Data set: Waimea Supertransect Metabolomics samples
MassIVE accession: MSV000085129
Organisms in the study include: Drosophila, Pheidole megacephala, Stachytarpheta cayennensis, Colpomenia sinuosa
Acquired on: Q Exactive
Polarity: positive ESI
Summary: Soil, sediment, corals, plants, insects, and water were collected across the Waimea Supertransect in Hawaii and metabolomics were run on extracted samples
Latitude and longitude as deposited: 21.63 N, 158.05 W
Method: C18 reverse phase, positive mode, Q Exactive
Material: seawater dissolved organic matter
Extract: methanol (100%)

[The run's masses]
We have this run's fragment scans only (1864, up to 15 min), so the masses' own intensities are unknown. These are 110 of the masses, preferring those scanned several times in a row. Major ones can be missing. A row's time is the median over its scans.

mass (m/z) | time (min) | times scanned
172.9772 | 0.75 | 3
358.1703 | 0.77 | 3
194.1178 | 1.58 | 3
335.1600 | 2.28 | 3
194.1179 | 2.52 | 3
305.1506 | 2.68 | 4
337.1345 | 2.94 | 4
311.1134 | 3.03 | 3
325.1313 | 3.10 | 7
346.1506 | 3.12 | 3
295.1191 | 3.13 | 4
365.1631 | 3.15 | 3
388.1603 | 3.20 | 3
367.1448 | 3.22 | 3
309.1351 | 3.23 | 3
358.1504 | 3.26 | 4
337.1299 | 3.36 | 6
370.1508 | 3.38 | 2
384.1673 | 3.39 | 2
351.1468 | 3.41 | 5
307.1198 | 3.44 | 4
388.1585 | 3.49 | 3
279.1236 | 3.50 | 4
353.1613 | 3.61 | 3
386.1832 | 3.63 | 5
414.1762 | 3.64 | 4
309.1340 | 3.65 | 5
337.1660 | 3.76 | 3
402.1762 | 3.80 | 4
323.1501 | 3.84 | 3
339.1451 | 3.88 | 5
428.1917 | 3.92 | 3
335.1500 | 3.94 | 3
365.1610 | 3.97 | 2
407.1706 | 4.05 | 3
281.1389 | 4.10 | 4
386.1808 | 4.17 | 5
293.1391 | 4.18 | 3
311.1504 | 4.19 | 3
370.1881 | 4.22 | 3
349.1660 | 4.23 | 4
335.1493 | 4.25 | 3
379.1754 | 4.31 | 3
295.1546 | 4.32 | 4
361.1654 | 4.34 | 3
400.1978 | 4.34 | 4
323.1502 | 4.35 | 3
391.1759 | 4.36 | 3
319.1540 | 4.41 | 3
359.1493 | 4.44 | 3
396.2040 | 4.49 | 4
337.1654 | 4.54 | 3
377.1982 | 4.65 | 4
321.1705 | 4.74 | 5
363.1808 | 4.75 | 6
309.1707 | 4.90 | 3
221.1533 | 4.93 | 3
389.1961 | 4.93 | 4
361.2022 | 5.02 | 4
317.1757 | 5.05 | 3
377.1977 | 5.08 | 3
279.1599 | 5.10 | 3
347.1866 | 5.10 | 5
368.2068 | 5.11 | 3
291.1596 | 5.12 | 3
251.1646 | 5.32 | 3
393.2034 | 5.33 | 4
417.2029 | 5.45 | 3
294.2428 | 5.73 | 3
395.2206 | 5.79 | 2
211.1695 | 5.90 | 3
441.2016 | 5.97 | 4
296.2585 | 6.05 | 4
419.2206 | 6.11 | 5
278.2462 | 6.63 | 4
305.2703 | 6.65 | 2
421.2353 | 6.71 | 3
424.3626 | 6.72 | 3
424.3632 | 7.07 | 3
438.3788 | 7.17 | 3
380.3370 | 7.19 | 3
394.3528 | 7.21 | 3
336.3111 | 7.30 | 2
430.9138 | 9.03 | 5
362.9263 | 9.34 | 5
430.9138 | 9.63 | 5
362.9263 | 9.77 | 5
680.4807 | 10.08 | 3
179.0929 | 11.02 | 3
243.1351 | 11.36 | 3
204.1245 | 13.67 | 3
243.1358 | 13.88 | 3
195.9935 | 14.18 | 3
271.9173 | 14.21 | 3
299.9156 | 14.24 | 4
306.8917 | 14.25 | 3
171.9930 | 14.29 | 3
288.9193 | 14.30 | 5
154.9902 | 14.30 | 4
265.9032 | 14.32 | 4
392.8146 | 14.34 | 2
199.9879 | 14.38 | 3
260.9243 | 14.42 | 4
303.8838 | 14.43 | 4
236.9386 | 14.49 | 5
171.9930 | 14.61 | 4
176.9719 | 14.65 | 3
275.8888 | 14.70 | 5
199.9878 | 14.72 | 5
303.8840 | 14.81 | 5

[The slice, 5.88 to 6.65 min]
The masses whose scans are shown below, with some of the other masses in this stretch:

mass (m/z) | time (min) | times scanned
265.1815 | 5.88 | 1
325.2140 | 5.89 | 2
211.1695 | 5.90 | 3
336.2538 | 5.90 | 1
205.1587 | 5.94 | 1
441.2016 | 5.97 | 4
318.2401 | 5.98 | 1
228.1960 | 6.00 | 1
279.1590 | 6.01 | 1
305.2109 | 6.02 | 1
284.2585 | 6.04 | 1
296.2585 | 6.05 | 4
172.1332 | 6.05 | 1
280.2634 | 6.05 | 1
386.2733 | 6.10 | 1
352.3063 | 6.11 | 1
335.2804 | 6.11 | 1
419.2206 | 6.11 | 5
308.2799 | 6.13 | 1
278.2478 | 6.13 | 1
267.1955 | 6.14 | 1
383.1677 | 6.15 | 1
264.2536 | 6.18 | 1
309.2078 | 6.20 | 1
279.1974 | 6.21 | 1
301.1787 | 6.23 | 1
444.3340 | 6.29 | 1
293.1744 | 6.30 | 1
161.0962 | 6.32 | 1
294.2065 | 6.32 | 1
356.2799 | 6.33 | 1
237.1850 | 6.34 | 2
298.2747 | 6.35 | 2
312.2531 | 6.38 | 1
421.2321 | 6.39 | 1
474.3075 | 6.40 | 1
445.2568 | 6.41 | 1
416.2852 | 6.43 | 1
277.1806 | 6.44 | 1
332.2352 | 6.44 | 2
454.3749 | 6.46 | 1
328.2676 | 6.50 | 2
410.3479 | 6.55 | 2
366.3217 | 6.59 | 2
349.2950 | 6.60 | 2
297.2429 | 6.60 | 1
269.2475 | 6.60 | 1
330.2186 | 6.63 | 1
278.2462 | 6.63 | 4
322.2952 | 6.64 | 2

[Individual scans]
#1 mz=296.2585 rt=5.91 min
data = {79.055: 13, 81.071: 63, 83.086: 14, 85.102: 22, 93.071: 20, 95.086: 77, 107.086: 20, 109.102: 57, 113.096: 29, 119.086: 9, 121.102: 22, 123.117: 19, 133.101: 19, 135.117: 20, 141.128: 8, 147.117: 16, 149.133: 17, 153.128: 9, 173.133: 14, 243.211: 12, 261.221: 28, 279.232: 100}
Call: The ion is C18H34NO2+.
Peak assignments: 79.055 = C6H7+; 81.071 = C6H9+; 83.086 = C6H11+; 85.102 = C6H13+; 93.071 = C7H9+; 95.086 = C7H11+; 107.086 = C8H11+ (C10H23NO2 lost); 109.102 = C8H13+ (C10H21NO2 lost); 113.096 = C7H13O+ (C11H21NO lost); 119.086 = C9H11+; 121.102 = C9H13+ (C9H21NO2 lost); 123.117 = C9H15+ (C9H19NO2 lost); 133.101 = C10H13+; 135.117 = C10H15+ (C8H19NO2 lost); 141.128 = C9H17O+ (C9H17NO lost); 147.117 = C11H15+; 149.133 = C11H17+ (C7H17NO2 lost); 153.128 = C10H17O+ (C8H17NO lost); 243.211 = C18H27+ (2 H2O + NH3 lost); 261.221 = C18H29O+ (H2O + NH3 lost); 279.232 = C18H31O2+ (NH3 lost)

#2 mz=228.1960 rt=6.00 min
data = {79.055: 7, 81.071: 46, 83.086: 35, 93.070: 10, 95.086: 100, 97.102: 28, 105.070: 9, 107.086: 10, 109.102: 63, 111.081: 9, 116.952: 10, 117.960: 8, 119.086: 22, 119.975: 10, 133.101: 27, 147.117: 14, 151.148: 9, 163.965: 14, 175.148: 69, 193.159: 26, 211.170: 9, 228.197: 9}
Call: The ion is C13H26NO2+. Likely class: Fatty Acyls.
Peak assignments: 79.055 = C6H7+; 81.071 = C6H9+ (C7H17NO2 lost); 83.086 = C6H11+ (C7H15NO2 lost); 93.070 = C7H9+; 95.086 = C7H11+ (C6H15NO2 lost); 97.102 = C7H13+ (C6H13NO2 lost); 105.070 = C8H9+; 107.086 = C8H11+; 109.102 = C8H13+ (C5H13NO2 lost); 111.081 = C7H11O+ (C6H15NO lost); 119.086 = C9H11+; 133.101 = C10H13+; 147.117 = C11H15+; 151.148 = C11H19+ (C2H7NO2 lost); 175.148 = C13H19+ (2 H2O + NH3 lost); 193.159 = C13H21O+ (H2O + NH3 lost); 211.170 = C13H23O2+ (NH3 lost); 228.197 = C13H26NO2+ precursor

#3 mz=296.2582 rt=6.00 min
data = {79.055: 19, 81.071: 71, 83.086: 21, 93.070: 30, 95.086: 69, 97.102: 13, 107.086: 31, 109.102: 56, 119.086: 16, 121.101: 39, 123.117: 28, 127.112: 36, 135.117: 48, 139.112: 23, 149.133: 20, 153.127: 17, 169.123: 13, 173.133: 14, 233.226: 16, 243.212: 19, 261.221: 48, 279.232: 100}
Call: The ion is C18H34NO2+. Likely class: Fatty Acyls.
Peak assignments: 79.055 = C6H7+; 81.071 = C6H9+; 83.086 = C6H11+; 93.070 = C7H9+; 95.086 = C7H11+; 97.102 = C7H13+ (C11H21NO2 lost); 107.086 = C8H11+ (C10H23NO2 lost); 109.102 = C8H13+ (C10H21NO2 lost); 119.086 = C9H11+; 121.101 = C9H13+ (C9H21NO2 lost); 123.117 = C9H15+ (C9H19NO2 lost); 127.112 = C8H15O+ (C10H19NO lost); 135.117 = C10H15+ (C8H19NO2 lost); 139.112 = C9H15O+ (C9H19NO lost); 149.133 = C11H17+ (C7H17NO2 lost); 153.127 = C10H17O+ (C8H17NO lost); 169.123 = C10H17O2+ (C8H17N lost); 243.212 = C18H27+ (2 H2O + NH3 lost); 261.221 = C18H29O+ (H2O + NH3 lost); 279.232 = C18H31O2+ (NH3 lost)

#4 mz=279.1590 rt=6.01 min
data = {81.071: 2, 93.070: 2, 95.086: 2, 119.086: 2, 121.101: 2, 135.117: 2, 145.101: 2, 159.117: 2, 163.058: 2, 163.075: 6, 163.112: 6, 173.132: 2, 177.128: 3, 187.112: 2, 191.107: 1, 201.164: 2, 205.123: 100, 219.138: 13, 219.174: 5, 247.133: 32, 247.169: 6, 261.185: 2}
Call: Ion C16H23O4+, likely [M+H]+ of C16H22O4; structure open.
Peak assignments: 163.075 = C10H11O2+ (C6H12O2 lost); 163.112 = C11H15O+ (C5H8O3 lost); 205.123 = C13H17O2+ (C3H6O2 lost); 219.138 = C14H19O2+ (C2H4O2 lost); 247.133 = C15H19O3+ (CH4O lost)

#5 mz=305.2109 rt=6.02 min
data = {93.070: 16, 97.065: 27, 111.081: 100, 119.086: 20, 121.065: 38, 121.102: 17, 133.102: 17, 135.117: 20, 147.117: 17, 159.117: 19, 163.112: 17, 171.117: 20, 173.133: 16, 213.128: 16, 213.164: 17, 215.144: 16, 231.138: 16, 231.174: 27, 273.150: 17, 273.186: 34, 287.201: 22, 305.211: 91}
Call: Ion C19H29O3+, likely [M+H]+ of C19H28O3; structure open.
Peak assignments: 93.070 = C7H9+; 97.065 = C6H9O+; 111.081 = C7H11O+ (C12H18O2 lost); 119.086 = C9H11+ (C10H18O3 lost); 121.065 = C8H9O+ (C11H20O2 lost); 121.102 = C9H13+ (C10H16O3 lost); 133.102 = C10H13+ (C9H16O3 lost); 135.117 = C10H15+ (C9H14O3 lost); 147.117 = C11H15+ (C8H14O3 lost); 159.117 = C12H15+ (C7H14O3 lost); 163.112 = C11H15O+ (C8H14O2 lost); 171.117 = C13H15+ (C6H14O3 lost); 173.133 = C13H17+ (C6H12O3 lost); 213.164 = C16H21+ (C3H8O3 lost); 215.144 = C15H19O+ (C4H10O2 lost); 231.138 = C15H19O2+ (C4H10O lost); 231.174 = C16H23O+ (C3H6O2 lost); 273.186 = C18H25O2+ (CH4O lost); 287.201 = C19H27O2+ (H2O lost); 305.211 = C19H29O3+ precursor

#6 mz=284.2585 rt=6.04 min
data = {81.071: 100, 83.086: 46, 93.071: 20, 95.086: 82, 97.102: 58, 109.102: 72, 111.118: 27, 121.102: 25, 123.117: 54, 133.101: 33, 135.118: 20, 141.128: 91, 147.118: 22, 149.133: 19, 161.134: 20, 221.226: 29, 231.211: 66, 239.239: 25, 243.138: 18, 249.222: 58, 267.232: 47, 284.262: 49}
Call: The ion is C17H34NO2+.
Peak assignments: 81.071 = C6H9+; 83.086 = C6H11+; 93.071 = C7H9+; 95.086 = C7H11+ (C10H23NO2 lost); 97.102 = C7H13+ (C10H21NO2 lost); 109.102 = C8H13+ (C9H21NO2 lost); 111.118 = C8H15+ (C9H19NO2 lost); 121.102 = C9H13+; 123.117 = C9H15+ (C8H19NO2 lost); 133.101 = C10H13+; 135.118 = C10H15+; 141.128 = C9H17O+ (C8H17NO lost); 147.118 = C11H15+; 149.133 = C11H17+; 221.226 = C16H29+ (CH5NO2 lost); 231.211 = C17H27+ (2 H2O + NH3 lost); 239.239 = C16H31O+ (CH3NO lost); 249.222 = C17H29O+ (H2O + NH3 lost); 267.232 = C17H31O2+ (NH3 lost); 284.262 = C17H34NO2+ precursor

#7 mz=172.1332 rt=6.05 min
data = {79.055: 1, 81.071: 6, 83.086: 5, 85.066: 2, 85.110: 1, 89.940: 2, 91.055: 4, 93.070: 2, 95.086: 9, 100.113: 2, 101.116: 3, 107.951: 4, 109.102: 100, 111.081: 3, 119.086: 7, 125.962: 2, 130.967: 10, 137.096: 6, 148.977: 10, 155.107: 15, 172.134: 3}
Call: Ion C9H18NO2+, likely [M+NH4]+ of C9H14O2; structure open.
Peak assignments: 81.071 = C6H9+ (C3H9NO2 lost); 83.086 = C6H11+ (C3H7NO2 lost); 95.086 = C7H11+ (C2H7NO2 lost); 109.102 = C8H13+ (CH5NO2 lost); 119.086 = C9H11+ (2 H2O + NH3 lost); 137.096 = C9H13O+ (H2O + NH3 lost); 155.107 = C9H15O2+ (NH3 lost); 172.134 = C9H18NO2+ precursor

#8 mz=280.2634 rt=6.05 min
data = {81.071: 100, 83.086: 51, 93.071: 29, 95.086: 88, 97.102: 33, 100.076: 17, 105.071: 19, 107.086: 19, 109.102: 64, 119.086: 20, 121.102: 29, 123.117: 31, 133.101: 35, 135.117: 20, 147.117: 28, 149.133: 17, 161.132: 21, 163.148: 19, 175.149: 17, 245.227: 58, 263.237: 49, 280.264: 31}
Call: The ion is C18H34NO+. Likely class: Fatty Acyls.
Peak assignments: 81.071 = C6H9+ (C12H25NO lost); 83.086 = C6H11+ (C12H23NO lost); 93.071 = C7H9+ (C11H25NO lost); 95.086 = C7H11+ (C11H23NO lost); 97.102 = C7H13+ (C11H21NO lost); 100.076 = C5H10NO+ (C13H24 lost); 105.071 = C8H9+; 107.086 = C8H11+ (C10H23NO lost); 109.102 = C8H13+ (C10H21NO lost); 119.086 = C9H11+; 121.102 = C9H13+ (C9H21NO lost); 123.117 = C9H15+ (C9H19NO lost); 133.101 = C10H13+; 135.117 = C10H15+ (C8H19NO lost); 147.117 = C11H15+; 149.133 = C11H17+ (C7H17NO lost); 163.148 = C12H19+ (C6H15NO lost); 245.227 = C18H29+ (H2O + NH3 lost); 263.237 = C18H31O+ (NH3 lost); 280.264 = C18H34NO+ precursor

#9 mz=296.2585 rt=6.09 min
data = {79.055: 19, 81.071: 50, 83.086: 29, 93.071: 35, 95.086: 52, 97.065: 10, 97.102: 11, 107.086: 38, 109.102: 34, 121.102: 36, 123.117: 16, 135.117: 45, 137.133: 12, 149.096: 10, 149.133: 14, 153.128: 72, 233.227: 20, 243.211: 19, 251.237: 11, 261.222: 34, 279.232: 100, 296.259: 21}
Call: The ion is C18H34NO2+.
Peak assignments: 79.055 = C6H7+; 81.071 = C6H9+; 83.086 = C6H11+; 93.071 = C7H9+; 95.086 = C7H11+; 97.065 = C6H9O+ (C12H25NO lost); 97.102 = C7H13+ (C11H21NO2 lost); 107.086 = C8H11+ (C10H23NO2 lost); 109.102 = C8H13+ (C10H21NO2 lost); 121.102 = C9H13+ (C9H21NO2 lost); 123.117 = C9H15+ (C9H19NO2 lost); 135.117 = C10H15+ (C8H19NO2 lost); 137.133 = C10H17+ (C8H17NO2 lost); 149.096 = C10H13O+; 149.133 = C11H17+ (C7H17NO2 lost); 153.128 = C10H17O+ (C8H17NO lost); 233.227 = C17H29+ (CH5NO2 lost); 243.211 = C18H27+ (2 H2O + NH3 lost); 251.237 = C17H31O+ (CH3NO lost); 261.222 = C18H29O+ (H2O + NH3 lost); 279.232 = C18H31O2+ (NH3 lost); 296.259 = C18H34NO2+ precursor

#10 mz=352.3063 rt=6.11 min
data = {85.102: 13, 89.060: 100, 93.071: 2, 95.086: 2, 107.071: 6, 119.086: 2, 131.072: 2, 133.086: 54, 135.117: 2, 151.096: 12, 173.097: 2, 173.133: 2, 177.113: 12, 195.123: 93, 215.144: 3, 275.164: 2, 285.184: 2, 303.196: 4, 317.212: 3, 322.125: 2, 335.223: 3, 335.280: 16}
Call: Ion C18H42NO5+, likely [M+NH4]+ of C18H38O5; structure open. Likely class: Organooxygen compounds.
Ranked candidates for C18H38O5 [M+NH4]+: 2-[2-[2-(2-decoxyethoxy)ethoxy]ethoxy]ethanol, CCCCCCCCCCOCCOCCOCCOCCO 37%; 2-[2-[2-[2-(8-methylnonoxy)ethoxy]ethoxy]ethoxy]ethanol, CC(C)CCCCCCCOCCOCCOCCOCCO 5%; other 58%
Peak assignments: 85.102 = C6H13+; 107.071 = C4H11O3+; 151.096 = C6H15O4+; 195.123 = C8H19O5+ (C10H23N lost); 335.280 = C18H39O5+ (NH3 lost)

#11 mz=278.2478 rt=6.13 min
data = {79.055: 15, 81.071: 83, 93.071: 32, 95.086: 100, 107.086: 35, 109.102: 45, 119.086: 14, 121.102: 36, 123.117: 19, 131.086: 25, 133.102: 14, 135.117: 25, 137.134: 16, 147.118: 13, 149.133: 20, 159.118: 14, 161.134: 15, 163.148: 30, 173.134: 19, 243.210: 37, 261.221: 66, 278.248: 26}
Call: The ion is C18H32NO+.
Peak assignments: 79.055 = C6H7+ (C12H25NO lost); 81.071 = C6H9+ (C12H23NO lost); 93.071 = C7H9+ (C11H23NO lost); 95.086 = C7H11+ (C11H21NO lost); 107.086 = C8H11+ (C10H21NO lost); 109.102 = C8H13+ (C10H19NO lost); 119.086 = C9H11+ (C9H21NO lost); 121.102 = C9H13+ (C9H19NO lost); 123.117 = C9H15+ (C9H17NO lost); 131.086 = C10H11+; 133.102 = C10H13+ (C8H19NO lost); 135.117 = C10H15+ (C8H17NO lost); 137.134 = C10H17+ (C8H15NO lost); 147.118 = C11H15+ (C7H17NO lost); 149.133 = C11H17+ (C7H15NO lost); 161.134 = C12H17+ (C6H15NO lost); 163.148 = C12H19+ (C6H13NO lost); 261.221 = C18H29O+ (NH3 lost); 278.248 = C18H32NO+ precursor

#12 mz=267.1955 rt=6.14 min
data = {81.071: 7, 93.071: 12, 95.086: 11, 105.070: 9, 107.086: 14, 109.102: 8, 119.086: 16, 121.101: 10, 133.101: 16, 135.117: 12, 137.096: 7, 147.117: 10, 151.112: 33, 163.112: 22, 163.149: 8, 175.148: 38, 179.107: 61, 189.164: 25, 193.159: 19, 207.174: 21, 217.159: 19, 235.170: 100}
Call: Ion C16H27O3+, likely [M+H]+ of C16H26O3; structure open.
Peak assignments: 81.071 = C6H9+ (C10H18O3 lost); 93.071 = C7H9+ (C9H18O3 lost); 95.086 = C7H11+ (C9H16O3 lost); 105.070 = C8H9+ (C8H18O3 lost); 107.086 = C8H11+ (C8H16O3 lost); 109.102 = C8H13+ (C8H14O3 lost); 119.086 = C9H11+ (C7H16O3 lost); 121.101 = C9H13+ (C7H14O3 lost); 133.101 = C10H13+ (C6H14O3 lost); 135.117 = C10H15+ (C6H12O3 lost); 137.096 = C9H13O+ (C7H14O2 lost); 147.117 = C11H15+ (C5H12O3 lost); 151.112 = C10H15O+ (C6H12O2 lost); 163.112 = C11H15O+ (C5H12O2 lost); 163.149 = C12H19+ (C4H8O3 lost); 175.148 = C13H19+ (C3H8O3 lost); 179.107 = C11H15O2+ (C5H12O lost); 189.164 = C14H21+ (C2H6O3 lost); 193.159 = C13H21O+ (C3H6O2 lost); 207.174 = C14H23O+ (C2H4O2 lost); 217.159 = C15H21O+; 235.170 = C15H23O2+ (CH4O lost)

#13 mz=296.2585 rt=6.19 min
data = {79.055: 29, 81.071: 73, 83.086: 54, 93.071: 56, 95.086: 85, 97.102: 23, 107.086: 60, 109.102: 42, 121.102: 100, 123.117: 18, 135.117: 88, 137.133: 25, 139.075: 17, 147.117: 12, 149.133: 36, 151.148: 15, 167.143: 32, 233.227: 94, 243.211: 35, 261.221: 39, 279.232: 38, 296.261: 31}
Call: The ion is C18H34NO2+.
Peak assignments: 79.055 = C6H7+; 81.071 = C6H9+; 83.086 = C6H11+; 93.071 = C7H9+; 95.086 = C7H11+; 97.102 = C7H13+ (C11H21NO2 lost); 107.086 = C8H11+ (C10H23NO2 lost); 109.102 = C8H13+ (C10H21NO2 lost); 121.102 = C9H13+ (C9H21NO2 lost); 123.117 = C9H15+ (C9H19NO2 lost); 135.117 = C10H15+ (C8H19NO2 lost); 137.133 = C10H17+ (C8H17NO2 lost); 139.075 = C8H11O2+ (C10H23N lost); 147.117 = C11H15+; 149.133 = C11H17+ (C7H17NO2 lost); 151.148 = C11H19+ (C7H15NO2 lost); 167.143 = C11H19O+ (C7H15NO lost); 233.227 = C17H29+ (CH5NO2 lost); 243.211 = C18H27+ (2 H2O + NH3 lost); 261.221 = C18H29O+ (H2O + NH3 lost); 279.232 = C18H31O2+ (NH3 lost); 296.261 = C18H34NO2+ precursor

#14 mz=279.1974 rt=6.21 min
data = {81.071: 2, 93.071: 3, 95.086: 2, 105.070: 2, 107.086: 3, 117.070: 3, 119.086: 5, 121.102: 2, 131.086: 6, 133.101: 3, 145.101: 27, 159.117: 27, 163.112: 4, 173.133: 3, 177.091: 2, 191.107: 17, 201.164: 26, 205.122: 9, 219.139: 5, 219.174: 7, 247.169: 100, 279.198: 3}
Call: The ion is C17H27O3+.
Peak assignments: 119.086 = C9H11+ (C8H16O3 lost); 131.086 = C10H11+ (C7H16O3 lost); 145.101 = C11H13+ (C6H14O3 lost); 159.117 = C12H15+ (C5H12O3 lost); 191.107 = C12H15O2+ (C5H12O lost); 201.164 = C15H21+ (C2H6O3 lost); 205.122 = C13H17O2+ (C4H10O lost); 219.139 = C14H19O2+ (C3H8O lost); 219.174 = C15H23O+ (C2H4O2 lost); 247.169 = C16H23O2+ (CH4O lost); 279.198 = C17H27O3+ precursor

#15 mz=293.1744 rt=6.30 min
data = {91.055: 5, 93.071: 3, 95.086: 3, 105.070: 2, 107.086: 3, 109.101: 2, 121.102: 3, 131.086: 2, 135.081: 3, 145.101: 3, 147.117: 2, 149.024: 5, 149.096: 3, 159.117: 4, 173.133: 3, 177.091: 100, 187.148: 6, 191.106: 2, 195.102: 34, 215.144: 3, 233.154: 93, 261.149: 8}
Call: The ion is C17H25O4+.
Peak assignments: 91.055 = C7H7+; 149.024 = C8H5O3+ (C9H20O lost); 177.091 = C11H13O2+ (C6H12O2 lost); 195.102 = C11H15O3+ (C6H10O lost); 233.154 = C15H21O2+ (C2H4O2 lost); 261.149 = C16H21O3+ (CH4O lost)

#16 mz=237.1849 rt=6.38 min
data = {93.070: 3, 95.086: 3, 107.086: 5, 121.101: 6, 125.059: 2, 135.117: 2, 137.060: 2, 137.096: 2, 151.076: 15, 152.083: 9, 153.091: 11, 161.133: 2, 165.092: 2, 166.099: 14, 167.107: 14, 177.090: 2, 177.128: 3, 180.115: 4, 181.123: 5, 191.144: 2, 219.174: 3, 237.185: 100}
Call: The ion is C15H25O2+.
Peak assignments: 93.070 = C7H9+ (C8H16O2 lost); 95.086 = C7H11+ (C8H14O2 lost); 107.086 = C8H11+ (C7H14O2 lost); 121.101 = C9H13+ (C6H12O2 lost); 125.059 = C7H9O2+ (C8H16 lost); 135.117 = C10H15+ (C5H10O2 lost); 137.060 = C8H9O2+ (C7H16 lost); 137.096 = C9H13O+ (C6H12O lost); 151.076 = C9H11O2+ (C6H14 lost); 152.083 = C9H12O2+•; 153.091 = C9H13O2+ (C6H12 lost); 161.133 = C12H17+ (C3H8O2 lost); 165.092 = C10H13O2+ (C5H12 lost); 166.099 = C10H14O2+•; 167.107 = C10H15O2+ (C5H10 lost); 177.128 = C12H17O+ (C3H8O lost); 180.115 = C11H16O2+•; 181.123 = C11H17O2+ (C4H8 lost); 191.144 = C13H19O+ (C2H6O lost); 219.174 = C15H23O+ (H2O lost); 237.185 = C15H25O2+ precursor

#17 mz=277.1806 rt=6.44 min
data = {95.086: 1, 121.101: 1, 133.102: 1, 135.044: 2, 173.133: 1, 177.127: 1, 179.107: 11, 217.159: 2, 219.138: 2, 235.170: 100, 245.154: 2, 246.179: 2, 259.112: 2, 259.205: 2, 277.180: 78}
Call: Ion C17H25O3+, likely [M+H]+ of C17H24O3; structure open.
Ranked candidates for C17H24O3 [M+H]+: (3,6-ditert-butyl-2-formylphenyl) acetate, CC(=O)Oc1c(C(C)(C)C)ccc(C(C)(C)C)c1C=O 9%; (2,6-ditert-butyl-4-formylphenyl) acetate, CC(=O)Oc1c(C(C)(C)C)cc(C=O)cc1C(C)(C)C 4%; CC(=O)OC=C1C=C(C(C)(C)C)C(=O)C(C(C)(C)C)=C1 3%; other 84%
Peak assignments: 179.107 = C11H15O2+ (C6H10O lost); 235.170 = C15H23O2+ (C2H2O lost); 277.180 = C17H25O3+ precursor

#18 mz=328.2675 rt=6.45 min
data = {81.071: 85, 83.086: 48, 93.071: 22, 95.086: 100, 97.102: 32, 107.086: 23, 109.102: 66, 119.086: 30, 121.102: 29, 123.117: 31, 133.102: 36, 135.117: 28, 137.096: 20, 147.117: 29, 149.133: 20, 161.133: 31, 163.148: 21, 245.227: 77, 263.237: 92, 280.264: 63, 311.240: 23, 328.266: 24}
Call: Formula candidates: C19H38NOS+, score 0.26. Mass differences fit CH4S to 280.264. Small ions: 123.117 C9H15+, 121.102 C9H13+, 119.086 C9H11+, 109.102 C8H13+, 107.086 C8H11+, 97.102 C7H13+, 95.086 C7H11+, 93.071 C7H9+, 83.086 C6H11+, 81.071 C6H9+.

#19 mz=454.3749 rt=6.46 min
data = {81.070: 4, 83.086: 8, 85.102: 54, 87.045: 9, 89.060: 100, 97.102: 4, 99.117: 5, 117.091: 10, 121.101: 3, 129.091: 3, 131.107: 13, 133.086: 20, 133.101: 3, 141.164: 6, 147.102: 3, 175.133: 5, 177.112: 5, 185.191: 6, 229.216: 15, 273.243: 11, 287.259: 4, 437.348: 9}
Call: Tentatively CCCCCCCCCCCOCCOCCOCCOCCOCCOCCO or a related isomer (C23H48O7, [M+NH4]+).
Peak assignments: 81.070 = C6H9+; 83.086 = C6H11+; 85.102 = C6H13+; 87.045 = C4H7O2+; 89.060 = C4H9O2+; 99.117 = C7H15+; 117.091 = C6H13O2+; 131.107 = C7H15O2+; 133.086 = C6H13O3+; 141.164 = C10H21+; 175.133 = C9H19O3+; 177.112 = C8H17O4+; 185.191 = C12H25O+; 229.216 = C14H29O2+; 437.348 = C23H49O7+ (NH3 lost)

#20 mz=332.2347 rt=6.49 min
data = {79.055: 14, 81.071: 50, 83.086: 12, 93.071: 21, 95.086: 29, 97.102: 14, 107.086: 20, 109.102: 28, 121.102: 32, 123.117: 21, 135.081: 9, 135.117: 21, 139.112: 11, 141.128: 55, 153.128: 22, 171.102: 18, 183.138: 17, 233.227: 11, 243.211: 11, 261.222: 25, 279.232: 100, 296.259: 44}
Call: Mass differences fit HCl to 296.259. Small ions: 135.117 C10H15+, 123.117 C9H15+, 121.102 C9H13+, 109.102 C8H13+, 107.086 C8H11+, 97.102 C7H13+, 95.086 C7H11+, 93.071 C7H9+, 83.086 C6H11+, 81.071 C6H9+, 79.055 C6H7+.

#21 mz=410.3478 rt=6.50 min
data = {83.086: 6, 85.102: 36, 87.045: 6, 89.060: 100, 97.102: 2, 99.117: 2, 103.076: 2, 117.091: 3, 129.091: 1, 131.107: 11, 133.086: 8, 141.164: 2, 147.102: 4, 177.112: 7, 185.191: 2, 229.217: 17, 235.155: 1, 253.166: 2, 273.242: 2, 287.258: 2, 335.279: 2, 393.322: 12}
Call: Tentatively 2-[2-[2-[2-(2-undecoxyethoxy)ethoxy]ethoxy]ethoxy]ethanol, CCCCCCCCCCCOCCOCCOCCOCCOCCO or a related isomer (C21H44O6, [M+NH4]+). Likely class: Organooxygen compounds.
Peak assignments: 83.086 = C6H11+; 85.102 = C6H13+; 87.045 = C4H7O2+; 131.107 = C7H15O2+; 393.322 = C21H45O6+ (NH3 lost)

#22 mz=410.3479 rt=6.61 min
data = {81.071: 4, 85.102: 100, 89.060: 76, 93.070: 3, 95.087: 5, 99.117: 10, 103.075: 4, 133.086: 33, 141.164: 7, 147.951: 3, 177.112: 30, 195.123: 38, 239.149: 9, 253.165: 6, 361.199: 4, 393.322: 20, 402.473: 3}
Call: Ion C21H48NO6+, likely [M+NH4]+ of C21H44O6; structure open. Likely class: Organooxygen compounds.
Ranked candidates for C21H44O6 [M+NH4]+: 2-[2-[2-[2-(2-undecoxyethoxy)ethoxy]ethoxy]ethoxy]ethanol, CCCCCCCCCCCOCCOCCOCCOCCOCCO 11%; CCCCCCCCCCOCC(C)OCCOCCOCCOCCO (in silico) 6%; CCCCCCCCCCOCCCOCCOCCOCCOCCO (in silico) 5%; other 78%
Peak assignments: 85.102 = C6H13+; 95.087 = C7H11+; 99.117 = C7H15+; 141.164 = C10H21+; 195.123 = C8H19O5+; 239.149 = C10H23O6+ (C11H25N lost); 253.165 = C11H25O6+ (C10H23N lost); 393.322 = C21H45O6+ (NH3 lost)

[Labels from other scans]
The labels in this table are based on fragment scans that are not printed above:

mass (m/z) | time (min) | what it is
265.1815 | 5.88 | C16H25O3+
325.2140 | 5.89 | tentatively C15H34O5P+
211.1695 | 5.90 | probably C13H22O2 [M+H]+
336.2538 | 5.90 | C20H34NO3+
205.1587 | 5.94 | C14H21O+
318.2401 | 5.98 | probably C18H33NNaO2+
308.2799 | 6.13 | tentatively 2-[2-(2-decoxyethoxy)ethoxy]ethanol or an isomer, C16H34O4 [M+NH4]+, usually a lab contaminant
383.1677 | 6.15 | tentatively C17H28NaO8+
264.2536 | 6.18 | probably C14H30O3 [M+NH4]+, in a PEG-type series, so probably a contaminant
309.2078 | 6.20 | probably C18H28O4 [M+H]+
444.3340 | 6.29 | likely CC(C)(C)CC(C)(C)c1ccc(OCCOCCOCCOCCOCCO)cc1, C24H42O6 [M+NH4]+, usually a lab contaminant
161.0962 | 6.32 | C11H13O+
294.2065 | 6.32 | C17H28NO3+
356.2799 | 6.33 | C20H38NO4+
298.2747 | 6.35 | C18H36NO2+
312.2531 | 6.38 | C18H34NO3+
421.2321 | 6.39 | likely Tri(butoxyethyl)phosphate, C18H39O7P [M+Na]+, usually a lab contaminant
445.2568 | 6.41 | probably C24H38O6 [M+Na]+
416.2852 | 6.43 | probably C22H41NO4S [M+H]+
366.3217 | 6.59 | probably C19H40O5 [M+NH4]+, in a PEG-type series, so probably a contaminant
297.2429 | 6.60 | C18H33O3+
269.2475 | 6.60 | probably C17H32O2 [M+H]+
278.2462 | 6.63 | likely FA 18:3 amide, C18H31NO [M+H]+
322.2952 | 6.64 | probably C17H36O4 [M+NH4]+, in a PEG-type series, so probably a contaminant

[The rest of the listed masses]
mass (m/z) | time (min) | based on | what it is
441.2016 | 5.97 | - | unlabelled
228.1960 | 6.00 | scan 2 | C13H26NO2+
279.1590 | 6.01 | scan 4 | probably C16H22O4 [M+H]+
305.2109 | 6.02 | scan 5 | probably C19H28O3 [M+H]+
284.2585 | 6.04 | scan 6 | C17H34NO2+
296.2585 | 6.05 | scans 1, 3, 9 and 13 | C18H34NO2+
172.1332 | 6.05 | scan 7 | probably C9H14O2 [M+NH4]+
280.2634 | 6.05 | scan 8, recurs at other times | C18H34NO+ (perhaps background, or a peak's tail)
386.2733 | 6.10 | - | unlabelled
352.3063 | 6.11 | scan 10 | probably C18H38O5 [M+NH4]+, in a PEG-type series, so probably a contaminant
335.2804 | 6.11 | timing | probably [M+H]+ of the molecule that gives 352.3063 (C18H38O5), in a PEG-type series, so probably a contaminant
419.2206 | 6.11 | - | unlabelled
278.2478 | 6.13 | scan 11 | C18H32NO+
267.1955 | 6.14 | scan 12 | probably C16H26O3 [M+H]+
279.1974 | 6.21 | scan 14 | C17H27O3+
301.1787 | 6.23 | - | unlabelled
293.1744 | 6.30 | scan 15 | C17H25O4+
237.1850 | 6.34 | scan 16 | C15H25O2+
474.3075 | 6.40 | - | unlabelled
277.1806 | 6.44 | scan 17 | probably C17H24O3 [M+H]+
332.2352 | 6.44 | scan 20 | unlabelled
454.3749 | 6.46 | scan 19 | tentatively CCCCCCCCCCCOCCOCCOCCOCCOCCOCCO or an isomer, C23H48O7 [M+NH4]+, usually a lab contaminant
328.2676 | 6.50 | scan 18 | unlabelled
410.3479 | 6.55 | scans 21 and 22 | tentatively 2-[2-[2-[2-(2-undecoxyethoxy)ethoxy]ethoxy]ethoxy]ethanol or an isomer, C21H44O6 [M+NH4]+, usually a lab contaminant
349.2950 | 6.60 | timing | probably [M+H]+ of the molecule that gives 366.3217 (C19H40O5), in a PEG-type series, so probably a contaminant
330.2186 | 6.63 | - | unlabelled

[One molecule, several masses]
- At 6.11 min, 2 masses probably come from one molecule, C18H38O5, in a PEG-type series, so probably a contaminant: 352.3063 [M+NH4]+ and 335.2804 [M+H]+.
- At 6.59 min, 2 masses probably come from one molecule, C19H40O5, in a PEG-type series, so probably a contaminant: 366.3217 [M+NH4]+ and 349.2950 [M+H]+.